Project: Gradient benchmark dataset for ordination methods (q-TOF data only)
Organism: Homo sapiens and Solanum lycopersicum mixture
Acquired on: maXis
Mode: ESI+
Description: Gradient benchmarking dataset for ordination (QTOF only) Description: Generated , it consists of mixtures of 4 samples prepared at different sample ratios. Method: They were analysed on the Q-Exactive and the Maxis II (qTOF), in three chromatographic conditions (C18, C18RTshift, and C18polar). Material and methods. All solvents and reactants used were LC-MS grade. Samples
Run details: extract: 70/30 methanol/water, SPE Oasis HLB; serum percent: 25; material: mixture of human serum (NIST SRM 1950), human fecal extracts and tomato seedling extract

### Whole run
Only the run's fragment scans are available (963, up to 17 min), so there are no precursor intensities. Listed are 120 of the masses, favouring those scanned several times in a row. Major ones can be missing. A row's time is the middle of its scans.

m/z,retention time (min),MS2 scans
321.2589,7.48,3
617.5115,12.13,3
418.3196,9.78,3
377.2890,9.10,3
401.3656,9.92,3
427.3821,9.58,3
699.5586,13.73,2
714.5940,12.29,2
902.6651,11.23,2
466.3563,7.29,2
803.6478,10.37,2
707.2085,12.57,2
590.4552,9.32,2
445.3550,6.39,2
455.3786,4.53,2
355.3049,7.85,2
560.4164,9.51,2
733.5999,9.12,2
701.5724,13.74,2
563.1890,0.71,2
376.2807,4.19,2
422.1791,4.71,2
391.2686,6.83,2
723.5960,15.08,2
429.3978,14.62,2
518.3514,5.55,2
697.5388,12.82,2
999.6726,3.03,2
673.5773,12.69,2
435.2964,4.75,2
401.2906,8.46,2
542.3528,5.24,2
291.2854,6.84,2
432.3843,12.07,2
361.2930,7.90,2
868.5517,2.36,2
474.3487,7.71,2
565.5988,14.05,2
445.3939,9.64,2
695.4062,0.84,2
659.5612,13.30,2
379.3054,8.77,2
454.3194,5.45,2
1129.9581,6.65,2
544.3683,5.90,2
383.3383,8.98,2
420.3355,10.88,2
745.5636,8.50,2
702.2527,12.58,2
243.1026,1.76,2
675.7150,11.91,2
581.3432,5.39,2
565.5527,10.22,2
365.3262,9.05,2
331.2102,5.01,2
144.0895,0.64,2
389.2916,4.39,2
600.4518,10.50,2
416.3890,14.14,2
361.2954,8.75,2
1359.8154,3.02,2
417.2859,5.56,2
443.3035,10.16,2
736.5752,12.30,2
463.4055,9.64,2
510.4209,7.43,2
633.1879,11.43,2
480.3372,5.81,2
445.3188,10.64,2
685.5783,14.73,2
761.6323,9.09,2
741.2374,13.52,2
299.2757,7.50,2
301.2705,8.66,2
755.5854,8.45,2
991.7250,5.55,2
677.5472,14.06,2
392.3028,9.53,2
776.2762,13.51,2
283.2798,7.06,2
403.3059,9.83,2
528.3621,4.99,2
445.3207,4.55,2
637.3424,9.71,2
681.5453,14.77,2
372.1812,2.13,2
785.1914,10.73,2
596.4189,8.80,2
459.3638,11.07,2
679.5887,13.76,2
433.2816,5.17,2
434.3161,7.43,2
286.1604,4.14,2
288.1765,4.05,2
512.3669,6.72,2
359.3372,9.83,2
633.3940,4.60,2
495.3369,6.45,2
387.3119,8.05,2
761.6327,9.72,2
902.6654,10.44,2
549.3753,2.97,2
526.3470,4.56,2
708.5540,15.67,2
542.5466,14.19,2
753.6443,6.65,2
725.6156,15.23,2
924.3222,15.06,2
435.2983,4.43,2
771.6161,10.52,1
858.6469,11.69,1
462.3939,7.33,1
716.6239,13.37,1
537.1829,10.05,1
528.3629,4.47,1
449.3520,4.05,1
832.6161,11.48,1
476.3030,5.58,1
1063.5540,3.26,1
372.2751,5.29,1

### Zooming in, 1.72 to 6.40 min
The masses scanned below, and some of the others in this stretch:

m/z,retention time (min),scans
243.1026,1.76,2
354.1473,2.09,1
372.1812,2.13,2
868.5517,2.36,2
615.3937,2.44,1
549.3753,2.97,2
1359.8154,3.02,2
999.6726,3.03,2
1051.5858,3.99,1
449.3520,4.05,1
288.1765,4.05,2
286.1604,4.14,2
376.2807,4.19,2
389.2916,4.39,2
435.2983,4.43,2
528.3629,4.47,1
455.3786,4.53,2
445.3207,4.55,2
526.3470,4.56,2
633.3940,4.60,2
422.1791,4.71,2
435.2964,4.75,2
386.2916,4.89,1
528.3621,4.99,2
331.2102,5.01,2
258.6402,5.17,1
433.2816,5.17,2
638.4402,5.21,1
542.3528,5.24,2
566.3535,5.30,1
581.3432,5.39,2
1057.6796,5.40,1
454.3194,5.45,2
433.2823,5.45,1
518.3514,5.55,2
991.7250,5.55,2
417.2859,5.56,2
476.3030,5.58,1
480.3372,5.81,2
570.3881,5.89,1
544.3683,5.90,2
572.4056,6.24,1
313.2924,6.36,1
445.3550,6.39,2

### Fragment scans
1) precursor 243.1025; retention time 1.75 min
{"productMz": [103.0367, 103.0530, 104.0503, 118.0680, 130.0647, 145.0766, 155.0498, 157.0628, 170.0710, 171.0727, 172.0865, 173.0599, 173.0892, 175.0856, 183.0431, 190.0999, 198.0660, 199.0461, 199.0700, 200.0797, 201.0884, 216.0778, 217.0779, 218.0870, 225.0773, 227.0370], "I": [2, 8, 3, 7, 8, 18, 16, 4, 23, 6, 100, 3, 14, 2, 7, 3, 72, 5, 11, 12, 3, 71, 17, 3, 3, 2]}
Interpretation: Ion C11H11N6O+, likely [M+H]+ of C11H10N6O; structure open. Confidence 0.71.
Peak assignments:
m/z 145.0766 C9H9N2+ (C2H2N4O lost)
m/z 170.0710 C10H8N3+ (CH3N3O lost)
m/z 172.0865 C10H10N3+ (CHN3O lost)

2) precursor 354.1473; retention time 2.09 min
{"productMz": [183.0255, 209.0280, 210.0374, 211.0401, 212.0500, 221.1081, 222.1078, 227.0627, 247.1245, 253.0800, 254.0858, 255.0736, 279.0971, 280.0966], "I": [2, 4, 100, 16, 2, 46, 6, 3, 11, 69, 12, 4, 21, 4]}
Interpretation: Tentative composition C19H21ClN5+. Another ion of the same compound would help confirm this.

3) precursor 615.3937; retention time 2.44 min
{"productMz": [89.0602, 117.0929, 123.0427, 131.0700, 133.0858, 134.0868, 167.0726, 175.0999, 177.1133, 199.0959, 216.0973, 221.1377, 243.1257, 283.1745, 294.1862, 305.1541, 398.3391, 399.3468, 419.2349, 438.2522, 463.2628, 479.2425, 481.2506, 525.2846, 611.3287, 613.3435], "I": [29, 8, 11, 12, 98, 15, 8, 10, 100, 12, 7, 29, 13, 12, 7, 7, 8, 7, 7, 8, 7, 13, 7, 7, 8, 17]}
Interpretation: Tentative composition C29H59O13+. Confidence 0.54.
Peak assignments:
m/z 89.0602 C4H9O2+
m/z 123.0427 C7H7O2+
m/z 131.0700 C6H11O3+
m/z 133.0858 C6H13O3+
m/z 177.1133 C8H17O4+
m/z 199.0959 C10H15O4+
m/z 221.1377 C10H21O5+
m/z 283.1745 C12H27O7+
m/z 305.1541 C21H21O2+
m/z 399.3468 C24H47O4+

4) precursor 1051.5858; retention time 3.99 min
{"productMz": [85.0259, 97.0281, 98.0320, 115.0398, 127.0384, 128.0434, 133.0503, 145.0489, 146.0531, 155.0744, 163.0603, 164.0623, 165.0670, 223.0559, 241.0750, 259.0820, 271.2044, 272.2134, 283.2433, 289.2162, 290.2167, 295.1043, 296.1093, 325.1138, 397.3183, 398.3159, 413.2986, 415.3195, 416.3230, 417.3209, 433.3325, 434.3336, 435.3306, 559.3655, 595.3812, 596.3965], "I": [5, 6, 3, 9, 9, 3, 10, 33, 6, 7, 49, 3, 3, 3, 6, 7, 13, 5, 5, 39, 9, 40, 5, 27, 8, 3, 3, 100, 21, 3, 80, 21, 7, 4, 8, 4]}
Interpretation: [M+NH4]+ of C50H83NO21; a weak lead is Tomatine, CC1CCC2(NC1)OC1CC3C4CCC5CC(OC6OC(CO)C(OC7OC(CO)C(O)C(OC8OCC(O)C(O)C8O)C7OC7OC(CO)C(O)C(O)C7O)C(O)C6O)CCC5(C)C4CCC3(C)C1C2C or something close to it. Confidence 0.63.
Peak assignments:
m/z 97.0281 C5H5O2+
m/z 115.0398 C5H7O3+
m/z 127.0384 C6H7O3+
m/z 133.0503 C5H9O4+
m/z 145.0489 C6H9O4+
m/z 163.0603 C6H11O5+
m/z 241.0750 C17H9N2+
m/z 259.0820 C11H15O7+
m/z 283.2433 C21H31+
m/z 289.2162 C19H29O2+
m/z 325.1138 C12H21O10+
m/z 433.3325 C27H45O4+
m/z 596.3965 C29H58NO11+

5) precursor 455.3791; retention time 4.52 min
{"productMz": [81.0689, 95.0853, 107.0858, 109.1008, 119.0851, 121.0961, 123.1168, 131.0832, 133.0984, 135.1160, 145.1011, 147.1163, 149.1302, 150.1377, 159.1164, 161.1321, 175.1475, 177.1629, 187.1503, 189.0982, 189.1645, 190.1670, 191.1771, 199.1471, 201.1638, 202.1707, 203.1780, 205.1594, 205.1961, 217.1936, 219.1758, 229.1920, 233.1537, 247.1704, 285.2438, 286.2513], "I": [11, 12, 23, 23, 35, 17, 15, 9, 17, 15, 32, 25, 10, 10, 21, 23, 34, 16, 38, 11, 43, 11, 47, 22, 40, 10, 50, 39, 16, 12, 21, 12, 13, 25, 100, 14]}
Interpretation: Tentative composition C27H51O5+.
Peak assignments:
m/z 81.0689 C6H9+
m/z 95.0853 C7H11+
m/z 107.0858 C8H11+
m/z 109.1008 C8H13+
m/z 119.0851 C9H11+
m/z 123.1168 C9H15+
m/z 135.1160 C10H15+
m/z 145.1011 C11H13+
m/z 147.1163 C11H15+
m/z 159.1164 C12H15+
m/z 161.1321 C12H17+
m/z 175.1475 C13H19+
m/z 177.1629 C13H21+
m/z 189.1645 C14H21+
m/z 191.1771 C14H23+
m/z 199.1471 C15H19+
m/z 201.1638 C15H21+
m/z 203.1780 C15H23+
m/z 205.1594 C14H21O+
m/z 205.1961 C15H25+
m/z 217.1936 C16H25+
m/z 219.1758 C15H23O+
m/z 233.1537 C15H21O2+
m/z 247.1704 C16H23O2+
m/z 285.2438 C17H33O3+

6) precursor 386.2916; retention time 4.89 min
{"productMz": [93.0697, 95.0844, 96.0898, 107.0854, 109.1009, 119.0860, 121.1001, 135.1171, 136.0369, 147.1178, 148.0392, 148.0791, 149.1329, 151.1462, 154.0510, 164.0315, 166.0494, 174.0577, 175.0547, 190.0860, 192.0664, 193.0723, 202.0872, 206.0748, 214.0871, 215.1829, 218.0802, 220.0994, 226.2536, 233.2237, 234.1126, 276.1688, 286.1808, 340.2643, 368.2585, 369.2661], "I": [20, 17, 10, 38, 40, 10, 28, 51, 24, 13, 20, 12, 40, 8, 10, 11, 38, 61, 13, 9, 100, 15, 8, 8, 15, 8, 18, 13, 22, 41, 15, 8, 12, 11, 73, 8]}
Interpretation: Tentative composition C21H40NO5+. Confidence 0.56.
Peak assignments:
m/z 93.0697 C7H9+
m/z 95.0844 C7H11+
m/z 107.0854 C8H11+
m/z 109.1009 C8H13+
m/z 119.0860 C9H11+
m/z 121.1001 C9H13+
m/z 135.1171 C10H15+
m/z 147.1178 C11H15+
m/z 148.0392 C8H6NO2+
m/z 149.1329 C11H17+
m/z 151.1462 C11H19+
m/z 154.0510 C7H8NO3+
m/z 166.0494 C8H8NO3+
m/z 190.0860 C11H12NO2+
m/z 226.2536 C15H32N+
m/z 233.2237 C17H29+
m/z 369.2661 C21H37O5+ (NH3 lost)

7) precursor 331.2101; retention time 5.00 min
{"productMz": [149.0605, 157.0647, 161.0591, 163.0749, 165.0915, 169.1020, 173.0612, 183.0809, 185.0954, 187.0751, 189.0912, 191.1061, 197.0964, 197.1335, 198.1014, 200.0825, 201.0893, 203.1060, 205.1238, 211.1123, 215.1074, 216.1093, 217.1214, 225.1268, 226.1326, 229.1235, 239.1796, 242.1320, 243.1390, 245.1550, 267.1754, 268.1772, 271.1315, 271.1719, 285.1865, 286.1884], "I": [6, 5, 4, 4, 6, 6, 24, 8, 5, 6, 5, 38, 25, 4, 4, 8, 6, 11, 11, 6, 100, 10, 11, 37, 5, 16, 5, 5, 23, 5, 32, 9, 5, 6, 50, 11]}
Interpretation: Tentative composition C17H31O6+. The call may need more than this one scan. Some main peaks are unassigned, so the spectrum may be mixed.

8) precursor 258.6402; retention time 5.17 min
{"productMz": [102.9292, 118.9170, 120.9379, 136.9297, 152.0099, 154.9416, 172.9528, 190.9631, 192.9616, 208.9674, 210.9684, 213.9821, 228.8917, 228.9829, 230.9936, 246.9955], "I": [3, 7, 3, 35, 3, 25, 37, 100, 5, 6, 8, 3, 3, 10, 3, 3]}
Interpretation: Reads as inorganic or metal-containing ion. Confidence 0.80.

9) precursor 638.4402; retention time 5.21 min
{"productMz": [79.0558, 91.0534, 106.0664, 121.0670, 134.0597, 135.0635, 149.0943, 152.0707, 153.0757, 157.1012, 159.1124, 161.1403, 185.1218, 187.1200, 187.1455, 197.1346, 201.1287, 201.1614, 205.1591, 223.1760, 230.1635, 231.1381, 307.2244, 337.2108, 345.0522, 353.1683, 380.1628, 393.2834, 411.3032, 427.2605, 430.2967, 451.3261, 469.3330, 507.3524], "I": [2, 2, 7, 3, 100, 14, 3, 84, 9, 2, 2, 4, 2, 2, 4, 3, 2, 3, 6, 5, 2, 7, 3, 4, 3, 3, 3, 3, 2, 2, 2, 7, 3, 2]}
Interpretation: Tentative composition C39H60NO6+. Confidence 0.59.
Peak assignments:
m/z 106.0664 C7H8N+
m/z 134.0597 C8H8NO+
m/z 152.0707 C8H10NO2+
m/z 205.1591 C14H21O+
m/z 231.1381 C15H19O2+

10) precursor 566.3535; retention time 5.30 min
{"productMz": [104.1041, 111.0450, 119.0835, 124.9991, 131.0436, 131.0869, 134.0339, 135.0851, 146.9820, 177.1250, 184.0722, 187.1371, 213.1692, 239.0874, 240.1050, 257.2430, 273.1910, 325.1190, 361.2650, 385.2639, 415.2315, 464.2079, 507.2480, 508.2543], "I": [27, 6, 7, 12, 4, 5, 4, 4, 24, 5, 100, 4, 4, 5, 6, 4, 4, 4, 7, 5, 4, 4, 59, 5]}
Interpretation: Tentative composition C29H54NNaO6P+. Another ion of the same compound would help confirm this. Confidence 0.52.
Peak assignments:
m/z 111.0450 C6H7O2+
m/z 131.0869 C10H11+
m/z 146.9820 C2H5NaO4P+
m/z 177.1250 C10H18NaO+
m/z 325.1190 C14H23NaO5P+

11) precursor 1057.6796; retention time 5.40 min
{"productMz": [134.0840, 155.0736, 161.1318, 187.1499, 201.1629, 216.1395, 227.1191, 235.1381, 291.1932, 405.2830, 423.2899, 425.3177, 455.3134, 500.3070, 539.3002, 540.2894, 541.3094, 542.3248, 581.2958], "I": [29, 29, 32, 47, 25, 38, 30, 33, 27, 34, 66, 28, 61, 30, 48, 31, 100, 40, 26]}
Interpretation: Tentative composition C52H103N2O15P2+. Another ion of the same compound would help confirm this. Confidence 0.57.
Peak assignments:
m/z 161.1318 C12H17+
m/z 187.1499 C14H19+
m/z 201.1629 C15H21+
m/z 216.1395 C14H18NO+

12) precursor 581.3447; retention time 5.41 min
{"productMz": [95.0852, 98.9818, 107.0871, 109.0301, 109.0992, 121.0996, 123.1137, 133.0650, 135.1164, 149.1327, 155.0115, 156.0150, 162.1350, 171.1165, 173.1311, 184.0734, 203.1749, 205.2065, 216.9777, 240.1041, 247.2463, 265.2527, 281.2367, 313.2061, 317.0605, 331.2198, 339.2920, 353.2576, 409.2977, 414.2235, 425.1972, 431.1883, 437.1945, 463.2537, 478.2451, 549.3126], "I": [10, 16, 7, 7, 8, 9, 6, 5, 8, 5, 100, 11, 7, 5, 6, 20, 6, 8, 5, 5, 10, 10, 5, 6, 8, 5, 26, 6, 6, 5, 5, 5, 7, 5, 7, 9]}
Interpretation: Tentative composition C28H54O10P+. Confidence 0.57.
Peak assignments:
m/z 95.0852 C7H11+
m/z 107.0871 C8H11+
m/z 109.0301 C6H5O2+
m/z 109.0992 C8H13+
m/z 121.0996 C9H13+
m/z 133.0650 C9H9O+
m/z 135.1164 C10H15+
m/z 149.1327 C11H17+
m/z 171.1165 C13H15+
m/z 173.1311 C13H17+
m/z 265.2527 C18H33O+
m/z 339.2920 C21H39O3+
m/z 409.2977 C24H41O5+
m/z 425.1972 C18H34O9P+
m/z 437.1945 C19H34O9P+
m/z 549.3126 C27H50O9P+ (CH4O lost)

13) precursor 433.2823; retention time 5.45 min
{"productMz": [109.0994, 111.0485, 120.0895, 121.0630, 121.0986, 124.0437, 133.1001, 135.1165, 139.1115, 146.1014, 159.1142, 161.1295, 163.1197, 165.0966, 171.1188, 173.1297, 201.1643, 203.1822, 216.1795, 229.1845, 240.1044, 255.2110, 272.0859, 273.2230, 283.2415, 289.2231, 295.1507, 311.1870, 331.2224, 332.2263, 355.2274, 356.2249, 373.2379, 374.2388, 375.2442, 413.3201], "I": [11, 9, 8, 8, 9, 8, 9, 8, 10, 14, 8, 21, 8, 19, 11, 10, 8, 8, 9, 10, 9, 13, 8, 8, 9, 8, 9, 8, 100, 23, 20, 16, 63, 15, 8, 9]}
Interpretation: Tentative composition C28H37N2O2+.

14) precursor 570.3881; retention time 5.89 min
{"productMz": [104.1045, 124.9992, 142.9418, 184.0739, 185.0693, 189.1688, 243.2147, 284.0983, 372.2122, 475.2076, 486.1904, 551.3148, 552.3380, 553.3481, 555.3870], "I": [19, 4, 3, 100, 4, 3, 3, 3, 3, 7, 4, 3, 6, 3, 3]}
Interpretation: Tentative composition C31H57NO6P+. Confidence 0.61.
Peak assignments:
m/z 124.9992 C2H6O4P+

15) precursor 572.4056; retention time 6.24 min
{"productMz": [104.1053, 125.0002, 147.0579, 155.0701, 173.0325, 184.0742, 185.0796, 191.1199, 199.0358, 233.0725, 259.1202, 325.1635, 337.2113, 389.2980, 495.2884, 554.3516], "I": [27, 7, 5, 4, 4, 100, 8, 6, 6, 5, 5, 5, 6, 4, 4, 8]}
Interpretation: Tentatively the lipid LPC 23:2 or its isomer PC O-23:2 (C31H60NO7P, [M+H-H2O]+). Confidence 0.56.
Peak assignments:
m/z 104.1053 C5H14NO+
m/z 125.0002 C2H6O4P+
m/z 155.0701 C8H11O3+
m/z 199.0358 C5H12O6P+
m/z 337.2113 C16H34O5P+

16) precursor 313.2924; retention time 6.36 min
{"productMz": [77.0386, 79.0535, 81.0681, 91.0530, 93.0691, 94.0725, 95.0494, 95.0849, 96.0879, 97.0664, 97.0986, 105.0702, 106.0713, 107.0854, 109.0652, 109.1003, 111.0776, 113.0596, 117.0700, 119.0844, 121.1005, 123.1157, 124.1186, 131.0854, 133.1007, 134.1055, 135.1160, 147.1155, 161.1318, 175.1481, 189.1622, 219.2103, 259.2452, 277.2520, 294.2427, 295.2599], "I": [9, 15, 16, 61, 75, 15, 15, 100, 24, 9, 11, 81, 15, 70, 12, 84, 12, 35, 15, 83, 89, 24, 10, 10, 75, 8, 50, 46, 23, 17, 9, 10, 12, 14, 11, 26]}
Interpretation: Tentative composition C23H37+. A better scan would help confirm this. Confidence 0.54.
Peak assignments:
m/z 77.0386 C6H5+
m/z 79.0535 C6H7+
m/z 81.0681 C6H9+
m/z 91.0530 C7H7+
m/z 93.0691 C7H9+
m/z 95.0849 C7H11+
m/z 105.0702 C8H9+
m/z 107.0854 C8H11+
m/z 109.1003 C8H13+
m/z 117.0700 C9H9+
m/z 119.0844 C9H11+
m/z 121.1005 C9H13+
m/z 123.1157 C9H15+
m/z 131.0854 C10H11+
m/z 133.1007 C10H13+
m/z 135.1160 C10H15+
m/z 147.1155 C11H15+
m/z 161.1318 C12H17+
m/z 175.1481 C13H19+
m/z 189.1622 C14H21+
m/z 219.2103 C16H27+ (C7H10 lost)

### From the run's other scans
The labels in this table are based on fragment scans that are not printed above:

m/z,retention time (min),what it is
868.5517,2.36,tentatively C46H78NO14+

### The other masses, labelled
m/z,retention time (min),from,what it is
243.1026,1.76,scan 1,probably C11H10N6O [M+H]+
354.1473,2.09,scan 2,tentatively C19H21ClN5+
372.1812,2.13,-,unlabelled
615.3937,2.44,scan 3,"tentatively C29H59O13+, in a PEG-type series, so probably a contaminant"
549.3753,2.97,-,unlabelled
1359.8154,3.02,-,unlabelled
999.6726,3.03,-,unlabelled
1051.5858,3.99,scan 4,"tentatively Tomatine or an isomer, C50H83NO21 [M+NH4]+"
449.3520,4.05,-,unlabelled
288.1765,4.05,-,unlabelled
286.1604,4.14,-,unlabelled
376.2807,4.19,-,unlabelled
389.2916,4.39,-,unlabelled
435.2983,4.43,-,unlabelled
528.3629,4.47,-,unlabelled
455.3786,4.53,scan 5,tentatively C27H51O5+
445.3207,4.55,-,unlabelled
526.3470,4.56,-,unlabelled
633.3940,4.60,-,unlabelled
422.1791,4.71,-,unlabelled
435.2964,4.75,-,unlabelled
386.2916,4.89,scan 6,tentatively C21H40NO5+
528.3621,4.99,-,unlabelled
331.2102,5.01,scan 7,tentatively C17H31O6+ (the spectrum may be mixed)
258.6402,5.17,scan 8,probably an inorganic or metal-containing ion
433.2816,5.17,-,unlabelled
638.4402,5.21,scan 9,tentatively C39H60NO6+
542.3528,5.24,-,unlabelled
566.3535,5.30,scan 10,tentatively C29H54NNaO6P+
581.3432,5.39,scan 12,tentatively C28H54O10P+
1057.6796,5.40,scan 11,tentatively C52H103N2O15P2+
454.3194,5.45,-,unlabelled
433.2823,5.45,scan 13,tentatively C28H37N2O2+
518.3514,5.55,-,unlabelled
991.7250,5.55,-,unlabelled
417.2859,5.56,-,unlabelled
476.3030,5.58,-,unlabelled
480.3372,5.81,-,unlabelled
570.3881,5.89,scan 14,tentatively C31H57NO6P+
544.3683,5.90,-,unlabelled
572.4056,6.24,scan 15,"tentatively LPC 23:2 or its isomer PC O-23:2, C31H60NO7P [M+H-H2O]+"
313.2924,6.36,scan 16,tentatively C23H37+
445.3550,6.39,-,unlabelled